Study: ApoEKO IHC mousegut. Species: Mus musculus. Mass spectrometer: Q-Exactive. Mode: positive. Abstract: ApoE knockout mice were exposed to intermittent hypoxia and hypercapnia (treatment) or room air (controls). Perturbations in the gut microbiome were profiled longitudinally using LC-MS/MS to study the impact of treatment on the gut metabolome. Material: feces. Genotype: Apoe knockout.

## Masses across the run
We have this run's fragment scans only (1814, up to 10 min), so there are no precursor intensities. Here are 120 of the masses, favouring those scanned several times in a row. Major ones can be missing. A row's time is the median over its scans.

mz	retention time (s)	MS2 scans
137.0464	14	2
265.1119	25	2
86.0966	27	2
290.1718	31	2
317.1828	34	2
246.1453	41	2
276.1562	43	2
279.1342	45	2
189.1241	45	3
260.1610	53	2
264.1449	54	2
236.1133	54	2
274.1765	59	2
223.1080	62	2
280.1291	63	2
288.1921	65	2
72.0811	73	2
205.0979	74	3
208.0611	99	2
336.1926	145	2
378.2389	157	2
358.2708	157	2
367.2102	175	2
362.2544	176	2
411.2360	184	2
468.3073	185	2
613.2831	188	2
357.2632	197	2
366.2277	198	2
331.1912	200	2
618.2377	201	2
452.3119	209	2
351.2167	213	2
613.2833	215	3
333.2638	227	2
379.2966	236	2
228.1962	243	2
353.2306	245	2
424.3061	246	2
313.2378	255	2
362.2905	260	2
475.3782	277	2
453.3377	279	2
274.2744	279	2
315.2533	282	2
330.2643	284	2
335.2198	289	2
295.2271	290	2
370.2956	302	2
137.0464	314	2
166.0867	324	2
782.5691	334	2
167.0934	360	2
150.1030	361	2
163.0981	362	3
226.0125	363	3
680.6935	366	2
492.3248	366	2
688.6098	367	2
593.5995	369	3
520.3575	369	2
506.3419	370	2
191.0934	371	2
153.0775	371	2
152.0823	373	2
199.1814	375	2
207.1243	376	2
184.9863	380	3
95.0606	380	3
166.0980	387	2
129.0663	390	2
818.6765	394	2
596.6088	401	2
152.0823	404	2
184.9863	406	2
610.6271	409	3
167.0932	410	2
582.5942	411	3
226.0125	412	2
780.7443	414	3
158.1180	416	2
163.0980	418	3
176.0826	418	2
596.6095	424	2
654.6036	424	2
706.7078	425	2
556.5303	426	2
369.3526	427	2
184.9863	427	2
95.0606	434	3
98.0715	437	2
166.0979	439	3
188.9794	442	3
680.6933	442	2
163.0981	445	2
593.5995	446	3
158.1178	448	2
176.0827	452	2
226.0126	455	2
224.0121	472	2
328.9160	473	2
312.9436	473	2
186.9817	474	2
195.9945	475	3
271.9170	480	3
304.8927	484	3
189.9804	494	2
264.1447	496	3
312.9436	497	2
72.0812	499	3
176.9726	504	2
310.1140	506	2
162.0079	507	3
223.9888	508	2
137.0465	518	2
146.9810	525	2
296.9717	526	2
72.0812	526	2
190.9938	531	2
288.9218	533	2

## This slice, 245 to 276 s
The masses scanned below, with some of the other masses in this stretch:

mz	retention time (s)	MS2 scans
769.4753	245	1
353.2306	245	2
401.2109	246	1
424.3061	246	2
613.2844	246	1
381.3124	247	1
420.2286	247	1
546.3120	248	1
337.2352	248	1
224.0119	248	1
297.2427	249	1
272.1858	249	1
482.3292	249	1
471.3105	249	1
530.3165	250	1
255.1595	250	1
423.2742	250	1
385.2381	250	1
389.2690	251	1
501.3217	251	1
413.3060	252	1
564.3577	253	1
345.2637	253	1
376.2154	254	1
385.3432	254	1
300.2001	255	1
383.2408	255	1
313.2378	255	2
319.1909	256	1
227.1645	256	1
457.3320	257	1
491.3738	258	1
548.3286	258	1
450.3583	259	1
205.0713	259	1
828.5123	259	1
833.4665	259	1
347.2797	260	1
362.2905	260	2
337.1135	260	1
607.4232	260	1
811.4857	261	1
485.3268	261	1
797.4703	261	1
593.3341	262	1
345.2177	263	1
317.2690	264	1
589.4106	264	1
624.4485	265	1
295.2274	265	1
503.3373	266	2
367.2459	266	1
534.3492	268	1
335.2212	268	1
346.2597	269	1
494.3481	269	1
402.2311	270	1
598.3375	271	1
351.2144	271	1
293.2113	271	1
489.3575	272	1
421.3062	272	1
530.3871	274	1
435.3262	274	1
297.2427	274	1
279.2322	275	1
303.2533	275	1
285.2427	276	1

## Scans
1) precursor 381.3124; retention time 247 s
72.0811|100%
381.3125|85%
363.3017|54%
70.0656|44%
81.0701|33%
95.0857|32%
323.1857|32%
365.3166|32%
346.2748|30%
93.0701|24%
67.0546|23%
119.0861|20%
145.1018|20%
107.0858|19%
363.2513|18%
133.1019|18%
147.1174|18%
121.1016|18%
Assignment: The ion is C22H41N2O3+. Confidence 0.92.
Peak formulas, by exact mass: 381.3125: C22H41N2O3+ precursor; 363.3017: C22H39N2O2+ (loss of H2O); 346.2748: C22H36NO2+ (loss of H2O + NH3); 147.1174: C11H15+; 145.1018: C11H13+; 133.1019: C10H13+; 121.1016: C9H13+; 119.0861: C9H11+; 107.0858: C8H11+; 95.0857: C7H11+; 93.0701: C7H9+; 81.0701: C6H9+; 72.0811: C4H10N+; 70.0656: C4H8N+; 67.0546: C5H7+

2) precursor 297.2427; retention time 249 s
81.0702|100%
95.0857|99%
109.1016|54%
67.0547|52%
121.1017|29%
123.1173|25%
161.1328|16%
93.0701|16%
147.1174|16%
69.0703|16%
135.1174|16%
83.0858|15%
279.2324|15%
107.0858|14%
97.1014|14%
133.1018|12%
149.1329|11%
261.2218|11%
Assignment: The ion is C18H33O3+. Confidence 1.00.
Peak formulas, by exact mass: 279.2324: C18H31O2+ (loss of H2O); 261.2218: C18H29O+ (loss of 2 H2O); 161.1328: C12H17+; 149.1329: C11H17+; 147.1174: C11H15+; 135.1174: C10H15+; 133.1018: C10H13+; 123.1173: C9H15+; 121.1017: C9H13+; 109.1016: C8H13+; 107.0858: C8H11+; 97.1014: C7H13+; 95.0857: C7H11+; 93.0701: C7H9+; 83.0858: C6H11+; 81.0702: C6H9+; 69.0703: C5H9+; 67.0547: C5H7+

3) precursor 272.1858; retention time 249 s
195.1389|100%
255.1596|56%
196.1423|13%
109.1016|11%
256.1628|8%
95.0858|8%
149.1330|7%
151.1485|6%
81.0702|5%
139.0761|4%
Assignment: The ion is C14H26NO4+. Confidence 1.00.
Peak formulas, by exact mass: 255.1596: C14H23O4+ (loss of NH3); 195.1389: C12H19O2+ (loss of C2H7NO2); 151.1485: C11H19+; 149.1330: C11H17+; 139.0761: C8H11O2+; 109.1016: C8H13+; 95.0858: C7H11+; 81.0702: C6H9+

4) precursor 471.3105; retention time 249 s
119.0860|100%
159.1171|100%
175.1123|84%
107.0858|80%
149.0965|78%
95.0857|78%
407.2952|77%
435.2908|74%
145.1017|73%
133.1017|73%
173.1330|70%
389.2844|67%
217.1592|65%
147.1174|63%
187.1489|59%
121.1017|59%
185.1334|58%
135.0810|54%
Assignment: Likely formula C29H42O5 ([M+H]+, ion C29H43O5+). Confidence 0.80.
Ranked candidates for C29H42O5 [M+H]+: C=C1C(O)C(O)CC2(C)C1CCC1(C)C2C2OC2C23OC(=O)C4(CCC(C)(C)CC42)CCC13C (11%); none of these (89%)
Peak formulas, by exact mass: 435.2908: C29H39O3+ (loss of 2 H2O); 407.2952: C28H39O2+ (loss of CH2O2 + H2O); 389.2844: C28H37O+; 217.1592: C15H21O+; 187.1489: C14H19+; 185.1334: C14H17+; 175.1123: C12H15O+; 173.1330: C13H17+; 159.1171: C12H15+; 149.0965: C10H13O+; 147.1174: C11H15+; 145.1017: C11H13+; 135.0810: C9H11O+; 133.1017: C10H13+; 121.1017: C9H13+; 119.0860: C9H11+; 107.0858: C8H11+; 95.0857: C7H11+

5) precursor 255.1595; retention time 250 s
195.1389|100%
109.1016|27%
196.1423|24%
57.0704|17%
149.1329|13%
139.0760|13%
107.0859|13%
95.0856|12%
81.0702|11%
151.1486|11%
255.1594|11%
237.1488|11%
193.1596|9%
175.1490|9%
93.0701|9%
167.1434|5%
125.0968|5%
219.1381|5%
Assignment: The ion is C14H23O4+. Confidence 0.99.
Peak formulas, by exact mass: 255.1594: C14H23O4+ precursor; 237.1488: C14H21O3+ (loss of H2O); 219.1381: C14H19O2+ (loss of 2 H2O); 195.1389: C12H19O2+ (loss of C2H4O2); 193.1596: C13H21O+ (loss of CH2O3); 175.1490: C13H19+ (loss of CH4O4); 167.1434: C11H19O+ (loss of C3H4O3); 151.1486: C11H19+; 149.1329: C11H17+; 139.0760: C8H11O2+; 125.0968: C8H13O+; 109.1016: C8H13+; 107.0859: C8H11+; 95.0856: C7H11+; 93.0701: C7H9+; 81.0702: C6H9+; 57.0704: C4H9+

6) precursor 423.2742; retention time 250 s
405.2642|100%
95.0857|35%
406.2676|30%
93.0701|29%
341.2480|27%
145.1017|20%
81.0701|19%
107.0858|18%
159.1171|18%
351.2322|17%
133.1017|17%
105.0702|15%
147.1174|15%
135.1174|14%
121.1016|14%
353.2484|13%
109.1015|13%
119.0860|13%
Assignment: Likely formula C24H38O6 ([M+H]+, ion C24H39O6+). Confidence 0.95.
Peak formulas, by exact mass: 405.2642: C24H37O5+ (loss of H2O); 351.2322: C24H31O2+; 341.2480: C23H33O2+; 159.1171: C12H15+; 147.1174: C11H15+; 145.1017: C11H13+; 135.1174: C10H15+; 133.1017: C10H13+; 121.1016: C9H13+; 119.0860: C9H11+; 109.1015: C8H13+; 107.0858: C8H11+; 105.0702: C8H9+; 95.0857: C7H11+; 93.0701: C7H9+; 81.0701: C6H9+

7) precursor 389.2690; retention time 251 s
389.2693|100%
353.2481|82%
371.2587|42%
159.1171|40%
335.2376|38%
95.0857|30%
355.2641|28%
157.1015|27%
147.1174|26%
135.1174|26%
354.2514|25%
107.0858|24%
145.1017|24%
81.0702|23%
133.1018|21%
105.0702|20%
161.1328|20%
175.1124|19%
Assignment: The ion is C24H37O4+. May be an in-source fragment. Confidence 1.00.
Peak formulas, by exact mass: 389.2693: C24H37O4+ precursor; 371.2587: C24H35O3+ (loss of H2O); 353.2481: C24H33O2+ (loss of 2 H2O); 335.2376: C24H31O+ (loss of 3 H2O); 175.1124: C12H15O+; 161.1328: C12H17+; 159.1171: C12H15+; 157.1015: C12H13+; 147.1174: C11H15+; 145.1017: C11H13+; 135.1174: C10H15+; 133.1018: C10H13+; 107.0858: C8H11+; 105.0702: C8H9+; 95.0857: C7H11+; 81.0702: C6H9+

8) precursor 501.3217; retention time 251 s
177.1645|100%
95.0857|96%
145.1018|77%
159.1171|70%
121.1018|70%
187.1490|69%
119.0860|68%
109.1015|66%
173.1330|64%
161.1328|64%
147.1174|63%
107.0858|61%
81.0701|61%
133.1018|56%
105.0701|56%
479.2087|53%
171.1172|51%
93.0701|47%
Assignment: Level 4: C30H45O6+.
Peak formulas, by exact mass: 187.1490: C14H19+; 177.1645: C13H21+; 173.1330: C13H17+; 171.1172: C13H15+; 161.1328: C12H17+; 159.1171: C12H15+; 147.1174: C11H15+; 145.1018: C11H13+; 133.1018: C10H13+; 121.1018: C9H13+; 119.0860: C9H11+; 109.1015: C8H13+; 107.0858: C8H11+; 105.0701: C8H9+; 95.0857: C7H11+; 93.0701: C7H9+; 81.0701: C6H9+

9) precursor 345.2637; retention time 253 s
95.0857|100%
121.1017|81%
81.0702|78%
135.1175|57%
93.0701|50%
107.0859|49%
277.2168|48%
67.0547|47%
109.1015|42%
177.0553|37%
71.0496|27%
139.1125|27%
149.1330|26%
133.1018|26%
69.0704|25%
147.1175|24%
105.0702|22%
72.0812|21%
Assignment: Likely formula C19H36O5 ([M+H]+, ion C19H37O5+). Confidence 0.98. Likely class: Fatty Acyls.
Peak formulas, by exact mass: 277.2168: C18H29O2+; 149.1330: C11H17+; 147.1175: C11H15+; 139.1125: C9H15O+; 135.1175: C10H15+; 133.1018: C10H13+; 121.1017: C9H13+; 109.1015: C8H13+; 107.0859: C8H11+; 105.0702: C8H9+; 95.0857: C7H11+; 93.0701: C7H9+; 81.0702: C6H9+; 71.0496: C4H7O+; 69.0704: C5H9+; 67.0547: C5H7+

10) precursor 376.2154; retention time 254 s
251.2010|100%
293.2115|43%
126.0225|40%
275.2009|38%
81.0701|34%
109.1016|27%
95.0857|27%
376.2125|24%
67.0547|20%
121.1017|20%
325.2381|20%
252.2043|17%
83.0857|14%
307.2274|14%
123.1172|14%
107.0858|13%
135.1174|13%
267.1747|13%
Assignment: A weak lead: FA 16:2;O amide of taurine, C18H33NO5S, [M+H]+. Confidence 0.60.
Peak formulas, by exact mass: 376.2125: C18H34NO5S+ precursor; 293.2115: C18H29O3+; 275.2009: C18H27O2+; 251.2010: C16H27O2+; 135.1174: C10H15+; 126.0225: C2H8NO3S+; 123.1172: C9H15+; 121.1017: C9H13+; 109.1016: C8H13+; 107.0858: C8H11+; 95.0857: C7H11+; 83.0857: C6H11+; 81.0701: C6H9+; 67.0547: C5H7+

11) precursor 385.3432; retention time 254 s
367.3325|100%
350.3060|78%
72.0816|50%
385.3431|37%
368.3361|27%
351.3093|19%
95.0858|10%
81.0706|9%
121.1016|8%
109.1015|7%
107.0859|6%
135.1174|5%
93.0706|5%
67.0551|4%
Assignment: Likely formula C22H44N2O3 ([M+H]+, ion C22H45N2O3+). Confidence 0.98.
Peak formulas, by exact mass: 385.3431: C22H45N2O3+ precursor; 367.3325: C22H43N2O2+ (loss of H2O); 350.3060: C22H40NO2+ (loss of H2O + NH3); 135.1174: C10H15+; 121.1016: C9H13+; 109.1015: C8H13+; 107.0859: C8H11+; 95.0858: C7H11+; 93.0706: C7H9+; 81.0706: C6H9+; 72.0816: C4H10N+; 67.0551: C5H7+

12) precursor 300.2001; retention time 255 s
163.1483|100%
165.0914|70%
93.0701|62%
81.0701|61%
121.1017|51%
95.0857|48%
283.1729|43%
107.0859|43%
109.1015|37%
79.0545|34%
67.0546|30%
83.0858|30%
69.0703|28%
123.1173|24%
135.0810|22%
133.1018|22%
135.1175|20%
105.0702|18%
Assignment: The ion is C16H30NO2S+. Confidence 0.93.
Peak formulas, by exact mass: 283.1729: C16H27O2S+ (loss of NH3); 165.0914: C10H13O2+; 163.1483: C12H19+; 135.1175: C10H15+; 135.0810: C9H11O+; 133.1018: C10H13+; 123.1173: C9H15+; 121.1017: C9H13+; 109.1015: C8H13+; 107.0859: C8H11+; 105.0702: C8H9+; 95.0857: C7H11+; 93.0701: C7H9+; 83.0858: C6H11+; 81.0701: C6H9+; 79.0545: C6H7+; 69.0703: C5H9+; 67.0546: C5H7+

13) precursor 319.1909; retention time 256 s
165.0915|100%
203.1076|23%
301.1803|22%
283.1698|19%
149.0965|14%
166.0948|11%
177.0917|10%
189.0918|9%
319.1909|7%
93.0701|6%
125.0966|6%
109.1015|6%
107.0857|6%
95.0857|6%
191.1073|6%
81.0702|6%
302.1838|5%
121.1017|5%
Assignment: The ion is C19H27O4+. Confidence 1.00.
Peak formulas, by exact mass: 319.1909: C19H27O4+ precursor; 301.1803: C19H25O3+ (loss of H2O); 283.1698: C19H23O2+ (loss of 2 H2O); 203.1076: C13H15O2+; 191.1073: C12H15O2+; 189.0918: C12H13O2+; 177.0917: C11H13O2+; 165.0915: C10H13O2+; 149.0965: C10H13O+; 125.0966: C8H13O+; 121.1017: C9H13+; 109.1015: C8H13+; 107.0857: C8H11+; 95.0857: C7H11+; 93.0701: C7H9+; 81.0702: C6H9+

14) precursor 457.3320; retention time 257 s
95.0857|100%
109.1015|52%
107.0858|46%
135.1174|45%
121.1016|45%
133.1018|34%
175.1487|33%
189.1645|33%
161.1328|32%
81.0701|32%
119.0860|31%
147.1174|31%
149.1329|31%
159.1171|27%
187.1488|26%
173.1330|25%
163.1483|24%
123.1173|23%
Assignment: The ion is C29H45O4+. Confidence 1.00.
Peak formulas, by exact mass: 189.1645: C14H21+; 187.1488: C14H19+; 175.1487: C13H19+; 173.1330: C13H17+; 163.1483: C12H19+; 161.1328: C12H17+; 159.1171: C12H15+; 149.1329: C11H17+; 147.1174: C11H15+; 135.1174: C10H15+; 133.1018: C10H13+; 123.1173: C9H15+; 121.1016: C9H13+; 119.0860: C9H11+; 109.1015: C8H13+; 107.0858: C8H11+; 95.0857: C7H11+; 81.0701: C6H9+

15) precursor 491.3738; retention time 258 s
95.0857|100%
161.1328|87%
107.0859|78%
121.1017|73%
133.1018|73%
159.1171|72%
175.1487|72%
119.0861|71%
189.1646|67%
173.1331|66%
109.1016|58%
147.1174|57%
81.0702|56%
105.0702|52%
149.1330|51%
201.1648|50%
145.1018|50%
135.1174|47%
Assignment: The ion is C30H51O5+. Confidence 1.00. Likely class: Prenol lipids.
Peak formulas, by exact mass: 201.1648: C15H21+; 189.1646: C14H21+; 175.1487: C13H19+; 173.1331: C13H17+; 161.1328: C12H17+; 159.1171: C12H15+; 149.1330: C11H17+; 147.1174: C11H15+; 145.1018: C11H13+; 135.1174: C10H15+; 133.1018: C10H13+; 121.1017: C9H13+; 119.0861: C9H11+; 109.1016: C8H13+; 107.0859: C8H11+; 105.0702: C8H9+; 95.0857: C7H11+; 81.0702: C6H9+

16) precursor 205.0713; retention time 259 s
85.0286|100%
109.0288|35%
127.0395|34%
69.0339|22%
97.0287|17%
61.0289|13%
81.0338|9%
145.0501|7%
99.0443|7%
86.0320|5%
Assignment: The ion is C8H13O6+. Confidence 1.00.
Peak formulas, by exact mass: 145.0501: C6H9O4+ (loss of C2H4O2); 127.0395: C6H7O3+ (loss of C2H6O3); 109.0288: C6H5O2+; 99.0443: C5H7O2+; 97.0287: C5H5O2+; 85.0286: C4H5O2+; 81.0338: C5H5O+; 69.0339: C4H5O+; 61.0289: C2H5O2+

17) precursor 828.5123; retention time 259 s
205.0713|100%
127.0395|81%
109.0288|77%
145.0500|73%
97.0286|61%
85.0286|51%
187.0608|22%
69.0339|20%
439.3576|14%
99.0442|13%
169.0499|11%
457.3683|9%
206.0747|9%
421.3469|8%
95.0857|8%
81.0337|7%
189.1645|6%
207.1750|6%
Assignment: Likely formula C43H70O14 ([M+NH4]+, ion C43H74NO14+). Confidence 0.98.
Peak formulas, by exact mass: 457.3683: C30H49O3+; 439.3576: C30H47O2+; 421.3469: C30H45O+; 207.1750: C14H23O+; 205.0713: C8H13O6+; 189.1645: C14H21+; 187.0608: C8H11O5+; 169.0499: C8H9O4+; 145.0500: C6H9O4+; 127.0395: C6H7O3+; 109.0288: C6H5O2+; 99.0442: C5H7O2+; 97.0286: C5H5O2+; 95.0857: C7H11+; 85.0286: C4H5O2+; 81.0337: C5H5O+; 69.0339: C4H5O+

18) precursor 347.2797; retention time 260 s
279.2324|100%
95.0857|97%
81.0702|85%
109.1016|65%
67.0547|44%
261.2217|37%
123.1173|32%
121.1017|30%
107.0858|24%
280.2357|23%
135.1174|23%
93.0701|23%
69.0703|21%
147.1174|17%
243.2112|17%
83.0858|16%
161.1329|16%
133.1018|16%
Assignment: Likely formula C19H38O5 ([M+H]+, ion C19H39O5+). Confidence 0.98.
Ranked candidates for C19H38O5 [M+H]+: methyl 9,10,18-trihydroxyoctadecanoate, COC(=O)CCCCCCCC(O)C(O)CCCCCCCCO (4%); 9,18-dihydroxy-10-methoxyoctadecanoic acid, COC(CCCCCCCCO)C(O)CCCCCCCC(=O)O (4%); 10,18-dihydroxy-9-methoxyoctadecanoic acid, COC(CCCCCCCC(=O)O)C(O)CCCCCCCCO (4%); none of these (88%)
Peak formulas, by exact mass: 279.2324: C18H31O2+; 261.2217: C18H29O+; 243.2112: C18H27+; 161.1329: C12H17+; 147.1174: C11H15+; 135.1174: C10H15+; 133.1018: C10H13+; 123.1173: C9H15+; 121.1017: C9H13+; 109.1016: C8H13+; 107.0858: C8H11+; 95.0857: C7H11+; 93.0701: C7H9+; 83.0858: C6H11+; 81.0702: C6H9+; 69.0703: C5H9+; 67.0547: C5H7+

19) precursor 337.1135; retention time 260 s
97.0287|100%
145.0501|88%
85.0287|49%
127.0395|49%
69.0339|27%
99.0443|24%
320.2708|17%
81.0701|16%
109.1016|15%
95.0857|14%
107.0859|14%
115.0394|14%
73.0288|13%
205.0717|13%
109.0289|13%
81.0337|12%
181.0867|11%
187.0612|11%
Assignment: Tentative composition C13H21O10+. Confidence 0.86.
Peak formulas, by exact mass: 205.0717: C8H13O6+; 187.0612: C8H11O5+; 181.0867: C10H13O3+; 145.0501: C6H9O4+; 127.0395: C6H7O3+; 115.0394: C5H7O3+; 109.1016: C8H13+; 109.0289: C6H5O2+; 107.0859: C8H11+; 99.0443: C5H7O2+; 97.0287: C5H5O2+; 95.0857: C7H11+; 85.0287: C4H5O2+; 81.0701: C6H9+; 81.0337: C5H5O+; 73.0288: C3H5O2+; 69.0339: C4H5O+

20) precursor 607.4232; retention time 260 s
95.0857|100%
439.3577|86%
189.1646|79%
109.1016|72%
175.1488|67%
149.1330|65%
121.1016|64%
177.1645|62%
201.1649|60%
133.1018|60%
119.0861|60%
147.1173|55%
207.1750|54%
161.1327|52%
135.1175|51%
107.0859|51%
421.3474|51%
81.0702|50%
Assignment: Small ions: 161.1327 C12H17+, 149.1330 C11H17+, 147.1173 C11H15+, 135.1175 C10H15+, 133.1018 C10H13+, 121.1016 C9H13+, 119.0861 C9H11+, 109.1016 C8H13+, 107.0859 C8H11+, 95.0857 C7H11+, 81.0702 C6H9+. Candidate ion formulas, none certain: C36H55N4O4+, score 0.24.

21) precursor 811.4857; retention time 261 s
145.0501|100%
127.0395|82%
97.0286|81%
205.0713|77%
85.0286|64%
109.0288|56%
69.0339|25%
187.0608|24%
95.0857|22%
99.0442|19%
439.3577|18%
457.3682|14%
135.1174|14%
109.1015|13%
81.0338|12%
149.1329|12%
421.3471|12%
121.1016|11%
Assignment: Elutes with scan 17, and together they fit one molecule, C43H70O14, as [M+NH4]+ there and [M+H]+ here. That would make the ion C43H71O14+.
Peak formulas, by exact mass: 457.3682: C30H49O3+; 439.3577: C30H47O2+; 421.3471: C30H45O+; 205.0713: C8H13O6+; 187.0608: C8H11O5+; 149.1329: C11H17+; 145.0501: C6H9O4+; 135.1174: C10H15+; 127.0395: C6H7O3+; 121.1016: C9H13+; 109.1015: C8H13+; 109.0288: C6H5O2+; 99.0442: C5H7O2+; 97.0286: C5H5O2+; 95.0857: C7H11+; 85.0286: C4H5O2+; 81.0338: C5H5O+; 69.0339: C4H5O+

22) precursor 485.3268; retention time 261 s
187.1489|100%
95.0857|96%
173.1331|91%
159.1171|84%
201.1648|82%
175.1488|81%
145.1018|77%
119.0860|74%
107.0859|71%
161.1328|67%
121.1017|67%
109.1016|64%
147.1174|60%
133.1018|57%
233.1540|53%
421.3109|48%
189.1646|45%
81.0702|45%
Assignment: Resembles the [M+H-H2O]+ spectrum of Asiatic Acid (CC1CCC2(C(=O)O)CCC3(C)C(=CCC4C5(C)CC(O)C(O)C(C)(CO)C5CCC43C)C2C1C, m/z 471.3469); the precursor differs by +O -H2. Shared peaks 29, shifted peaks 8. Ion formula C30H45O5+. Reads as CH2 oxidized to a carbonyl. The link is tentative.
Peak formulas, by exact mass: 421.3109: C29H41O2+ (loss of CH2O2 + H2O); 233.1540: C15H21O2+; 201.1648: C15H21+; 189.1646: C14H21+; 187.1489: C14H19+; 175.1488: C13H19+; 173.1331: C13H17+; 161.1328: C12H17+; 159.1171: C12H15+; 147.1174: C11H15+; 145.1018: C11H13+; 133.1018: C10H13+; 121.1017: C9H13+; 119.0860: C9H11+; 109.1016: C8H13+; 107.0859: C8H11+; 95.0857: C7H11+; 81.0702: C6H9+

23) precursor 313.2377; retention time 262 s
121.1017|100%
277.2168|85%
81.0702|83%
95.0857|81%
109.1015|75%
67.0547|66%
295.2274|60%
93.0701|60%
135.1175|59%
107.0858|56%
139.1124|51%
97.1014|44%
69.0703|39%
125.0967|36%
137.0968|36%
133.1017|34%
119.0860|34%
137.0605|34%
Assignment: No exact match. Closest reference: FA 18:2;O3 ([M+H-H2O]+ 311.2217), shifted by +2.0157 (+H2). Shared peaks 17, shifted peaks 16. Ion formula C18H33O4+. Most simply two more hydrogens (a reduced form), position undetermined. The link is tentative.
Peak formulas, by exact mass: 295.2274: C18H31O3+ (loss of H2O); 277.2168: C18H29O2+ (loss of 2 H2O); 139.1124: C9H15O+; 137.0968: C9H13O+; 135.1175: C10H15+; 133.1017: C10H13+; 125.0967: C8H13O+; 121.1017: C9H13+; 119.0860: C9H11+; 109.1015: C8H13+; 107.0858: C8H11+; 97.1014: C7H13+; 95.0857: C7H11+; 93.0701: C7H9+; 81.0702: C6H9+; 69.0703: C5H9+; 67.0547: C5H7+

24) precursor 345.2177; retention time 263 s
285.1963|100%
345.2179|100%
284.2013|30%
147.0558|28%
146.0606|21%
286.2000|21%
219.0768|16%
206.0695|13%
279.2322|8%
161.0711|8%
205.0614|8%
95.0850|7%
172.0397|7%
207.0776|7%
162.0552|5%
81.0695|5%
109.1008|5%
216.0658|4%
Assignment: Likely formula C20H28N2O3 ([M+H]+, ion C20H29N2O3+). Confidence 0.85.
Peak formulas, by exact mass: 345.2179: C20H29N2O3+ precursor; 285.1963: C18H25N2O+ (loss of C2H4O2); 284.2013: C19H26NO+ (loss of CH3NO2); 219.0768: C11H11N2O3+; 216.0658: C12H10NO3+; 207.0776: C10H11N2O3+; 206.0695: C10H10N2O3+•; 205.0614: C10H9N2O3+; 172.0397: C10H6NO2+; 162.0552: C9H8NO2+; 161.0711: C9H9N2O+; 147.0558: C8H7N2O+; 146.0606: C9H8NO+; 109.1008: C8H13+; 95.0850: C7H11+; 81.0695: C6H9+

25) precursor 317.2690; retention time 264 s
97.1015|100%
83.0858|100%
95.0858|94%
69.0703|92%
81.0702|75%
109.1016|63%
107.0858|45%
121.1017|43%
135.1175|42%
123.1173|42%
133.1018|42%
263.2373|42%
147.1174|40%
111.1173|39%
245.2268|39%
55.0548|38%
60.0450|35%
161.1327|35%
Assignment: Likely formula C18H36O4 ([M+H]+, ion C18H37O4+). Confidence 0.94. Likely class: Fatty Acyls.
Peak formulas, by exact mass: 263.2373: C18H31O+ (loss of 3 H2O); 245.2268: C18H29+; 161.1327: C12H17+; 147.1174: C11H15+; 135.1175: C10H15+; 133.1018: C10H13+; 123.1173: C9H15+; 121.1017: C9H13+; 111.1173: C8H15+; 109.1016: C8H13+; 107.0858: C8H11+; 97.1015: C7H13+; 95.0858: C7H11+; 83.0858: C6H11+; 81.0702: C6H9+; 69.0703: C5H9+; 55.0548: C4H7+

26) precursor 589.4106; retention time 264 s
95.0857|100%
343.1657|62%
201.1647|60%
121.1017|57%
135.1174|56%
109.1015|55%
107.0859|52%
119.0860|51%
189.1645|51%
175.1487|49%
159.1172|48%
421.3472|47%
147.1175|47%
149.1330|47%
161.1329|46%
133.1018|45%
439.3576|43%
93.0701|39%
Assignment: The ion is C35H57O7+. Confidence 1.00.
Peak formulas, by exact mass: 439.3576: C30H47O2+; 421.3472: C30H45O+; 201.1647: C15H21+; 189.1645: C14H21+; 175.1487: C13H19+; 161.1329: C12H17+; 159.1172: C12H15+; 149.1330: C11H17+; 147.1175: C11H15+; 135.1174: C10H15+; 133.1018: C10H13+; 121.1017: C9H13+; 119.0860: C9H11+; 109.1015: C8H13+; 107.0859: C8H11+; 95.0857: C7H11+; 93.0701: C7H9+

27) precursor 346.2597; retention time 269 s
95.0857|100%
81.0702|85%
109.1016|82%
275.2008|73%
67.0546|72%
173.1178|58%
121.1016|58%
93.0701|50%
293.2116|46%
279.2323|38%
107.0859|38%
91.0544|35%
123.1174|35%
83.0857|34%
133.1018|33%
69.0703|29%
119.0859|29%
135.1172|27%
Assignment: The ion is C18H36NO5+. Confidence 1.00.
Peak formulas, by exact mass: 293.2116: C18H29O3+ (loss of 2 H2O + NH3); 275.2008: C18H27O2+; 173.1178: C9H17O3+; 135.1172: C10H15+; 133.1018: C10H13+; 123.1174: C9H15+; 121.1016: C9H13+; 119.0859: C9H11+; 109.1016: C8H13+; 107.0859: C8H11+; 95.0857: C7H11+; 93.0701: C7H9+; 91.0544: C7H7+; 83.0857: C6H11+; 81.0702: C6H9+; 69.0703: C5H9+; 67.0546: C5H7+

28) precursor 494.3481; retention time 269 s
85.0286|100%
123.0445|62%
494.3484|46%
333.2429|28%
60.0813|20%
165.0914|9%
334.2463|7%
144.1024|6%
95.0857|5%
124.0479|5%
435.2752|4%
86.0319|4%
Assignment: CAR 21:4;O2, C28H47NO6, [M+H]+; acylcarnitine by its class-specific fragments.
Peak formulas, by exact mass: 494.3484: C28H48NO6+ precursor; 435.2752: C25H39O6+ (loss of C3H9N); 333.2429: C21H33O3+; 165.0914: C10H13O2+; 144.1024: C7H14NO2+; 123.0445: C7H7O2+; 95.0857: C7H11+; 85.0286: C4H5O2+; 60.0813: C3H10N+

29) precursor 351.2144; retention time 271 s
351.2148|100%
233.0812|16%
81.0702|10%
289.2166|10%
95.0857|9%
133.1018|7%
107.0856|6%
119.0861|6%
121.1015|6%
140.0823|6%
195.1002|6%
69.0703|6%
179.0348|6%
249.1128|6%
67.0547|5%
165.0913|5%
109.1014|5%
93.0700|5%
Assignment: Tentative composition C18H32NaO5+. Confidence 0.54.
Peak formulas, by exact mass: 351.2148: C18H32NaO5+ precursor; 195.1002: C9H16NaO3+; 165.0913: C10H13O2+; 133.1018: C10H13+; 121.1015: C9H13+; 119.0861: C9H11+; 109.1014: C8H13+; 107.0856: C8H11+; 95.0857: C7H11+; 93.0700: C7H9+; 81.0702: C6H9+; 69.0703: C5H9+; 67.0547: C5H7+

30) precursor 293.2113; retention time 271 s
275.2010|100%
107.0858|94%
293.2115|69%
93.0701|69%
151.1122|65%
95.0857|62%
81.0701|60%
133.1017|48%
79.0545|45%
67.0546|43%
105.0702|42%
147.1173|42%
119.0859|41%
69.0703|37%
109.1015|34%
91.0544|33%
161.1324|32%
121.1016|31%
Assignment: The ion is C18H29O3+. Confidence 1.00.
Peak formulas, by exact mass: 293.2115: C18H29O3+ precursor; 275.2010: C18H27O2+ (loss of H2O); 161.1324: C12H17+; 151.1122: C10H15O+; 147.1173: C11H15+; 133.1017: C10H13+; 121.1016: C9H13+; 119.0859: C9H11+; 109.1015: C8H13+; 107.0858: C8H11+; 105.0702: C8H9+; 95.0857: C7H11+; 93.0701: C7H9+; 91.0544: C7H7+; 81.0701: C6H9+; 79.0545: C6H7+; 69.0703: C5H9+; 67.0546: C5H7+

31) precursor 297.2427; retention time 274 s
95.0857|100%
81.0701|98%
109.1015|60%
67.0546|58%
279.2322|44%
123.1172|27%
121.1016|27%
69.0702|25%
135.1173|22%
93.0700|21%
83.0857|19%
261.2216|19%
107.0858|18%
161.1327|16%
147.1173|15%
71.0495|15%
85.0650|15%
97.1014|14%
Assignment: A weak lead: FA 18:1;O2, C18H34O4, [M+H-H2O]+. Confidence 0.55.
Peak formulas, by exact mass: 279.2322: C18H31O2+ (loss of H2O); 261.2216: C18H29O+ (loss of 2 H2O); 161.1327: C12H17+; 147.1173: C11H15+; 135.1173: C10H15+; 123.1172: C9H15+; 121.1016: C9H13+; 109.1015: C8H13+; 107.0858: C8H11+; 97.1014: C7H13+; 95.0857: C7H11+; 93.0700: C7H9+; 85.0650: C5H9O+; 83.0857: C6H11+; 81.0701: C6H9+; 71.0495: C4H7O+; 69.0702: C5H9+; 67.0546: C5H7+

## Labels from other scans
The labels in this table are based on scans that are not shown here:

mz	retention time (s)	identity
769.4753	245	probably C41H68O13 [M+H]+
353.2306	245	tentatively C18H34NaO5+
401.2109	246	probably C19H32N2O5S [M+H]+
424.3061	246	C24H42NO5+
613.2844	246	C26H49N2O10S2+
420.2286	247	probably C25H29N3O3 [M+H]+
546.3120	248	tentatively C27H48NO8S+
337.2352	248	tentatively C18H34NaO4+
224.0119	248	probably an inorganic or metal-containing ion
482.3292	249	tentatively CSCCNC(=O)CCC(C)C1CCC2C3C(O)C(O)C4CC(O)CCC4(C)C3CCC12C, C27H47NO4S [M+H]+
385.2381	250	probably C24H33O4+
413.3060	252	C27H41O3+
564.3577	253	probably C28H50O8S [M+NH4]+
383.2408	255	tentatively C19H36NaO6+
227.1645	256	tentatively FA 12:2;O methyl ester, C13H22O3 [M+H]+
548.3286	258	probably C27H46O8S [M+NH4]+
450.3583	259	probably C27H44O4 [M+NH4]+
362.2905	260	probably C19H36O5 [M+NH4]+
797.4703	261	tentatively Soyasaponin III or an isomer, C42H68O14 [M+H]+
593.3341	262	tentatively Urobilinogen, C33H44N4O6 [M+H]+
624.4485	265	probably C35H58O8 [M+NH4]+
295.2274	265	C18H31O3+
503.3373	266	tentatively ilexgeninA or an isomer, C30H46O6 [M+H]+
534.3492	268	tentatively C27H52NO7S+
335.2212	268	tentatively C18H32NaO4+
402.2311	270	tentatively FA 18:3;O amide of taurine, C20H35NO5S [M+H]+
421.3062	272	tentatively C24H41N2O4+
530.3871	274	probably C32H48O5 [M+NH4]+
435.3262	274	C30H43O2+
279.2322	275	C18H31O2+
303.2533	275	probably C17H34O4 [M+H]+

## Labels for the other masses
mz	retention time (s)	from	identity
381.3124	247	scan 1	C22H41N2O3+
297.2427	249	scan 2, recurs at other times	C18H33O3+ (perhaps background, or a peak's tail)
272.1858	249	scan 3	C14H26NO4+
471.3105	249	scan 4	probably C29H42O5 [M+H]+
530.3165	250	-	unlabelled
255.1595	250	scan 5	C14H23O4+
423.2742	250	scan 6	probably C24H38O6 [M+H]+
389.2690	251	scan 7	C24H37O4+
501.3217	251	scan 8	C30H45O6+
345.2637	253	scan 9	probably C19H36O5 [M+H]+
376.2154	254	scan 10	tentatively FA 16:2;O amide of taurine, C18H33NO5S [M+H]+
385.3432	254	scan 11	probably C22H44N2O3 [M+H]+
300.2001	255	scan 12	C16H30NO2S+
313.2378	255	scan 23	C18H33O4+
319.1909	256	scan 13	C19H27O4+
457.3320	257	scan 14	C29H45O4+
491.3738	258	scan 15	C30H51O5+
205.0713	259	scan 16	C8H13O6+
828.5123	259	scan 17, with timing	probably [M+NH4]+ of the molecule that gives 811.4857 (C43H70O14)
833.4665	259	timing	probably [M+Na]+ of the molecule that gives 811.4857 (C43H70O14)
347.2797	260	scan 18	probably C19H38O5 [M+H]+
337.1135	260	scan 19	tentatively C13H21O10+
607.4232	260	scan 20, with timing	probably [M+H]+ of the molecule that gives 624.4485 (C35H58O8)
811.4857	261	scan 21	probably C43H70O14 [M+H]+
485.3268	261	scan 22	C30H45O5+
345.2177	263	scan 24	probably C20H28N2O3 [M+H]+
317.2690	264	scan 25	probably C18H36O4 [M+H]+
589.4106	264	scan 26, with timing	probably [M+H-H2O]+ of the molecule that gives 624.4485 (C35H58O8)
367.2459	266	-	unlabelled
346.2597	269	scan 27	C18H36NO5+
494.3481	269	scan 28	CAR 21:4;O2, C28H47NO6 [M+H]+
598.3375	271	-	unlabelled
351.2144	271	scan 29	tentatively C18H32NaO5+
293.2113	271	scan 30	C18H29O3+
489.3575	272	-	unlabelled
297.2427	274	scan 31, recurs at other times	tentatively FA 18:1;O2, C18H34O4 [M+H-H2O]+ (perhaps background, or a peak's tail)
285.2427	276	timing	probably [M+H-H2O]+ of the molecule that gives 303.2533 (C17H34O4)

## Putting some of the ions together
- At 261 s, 3 masses probably come from one molecule, C43H70O14: 811.4857 [M+H]+, 833.4665 [M+Na]+ and 828.5123 [M+NH4]+.
- At 265 s, 3 masses probably come from one molecule, C35H58O8: 624.4485 [M+NH4]+, 607.4232 [M+H]+ and 589.4106 [M+H-H2O]+.
- At 275 s, 2 masses probably come from one molecule, C17H34O4: 303.2533 [M+H]+ and 285.2427 [M+H-H2O]+.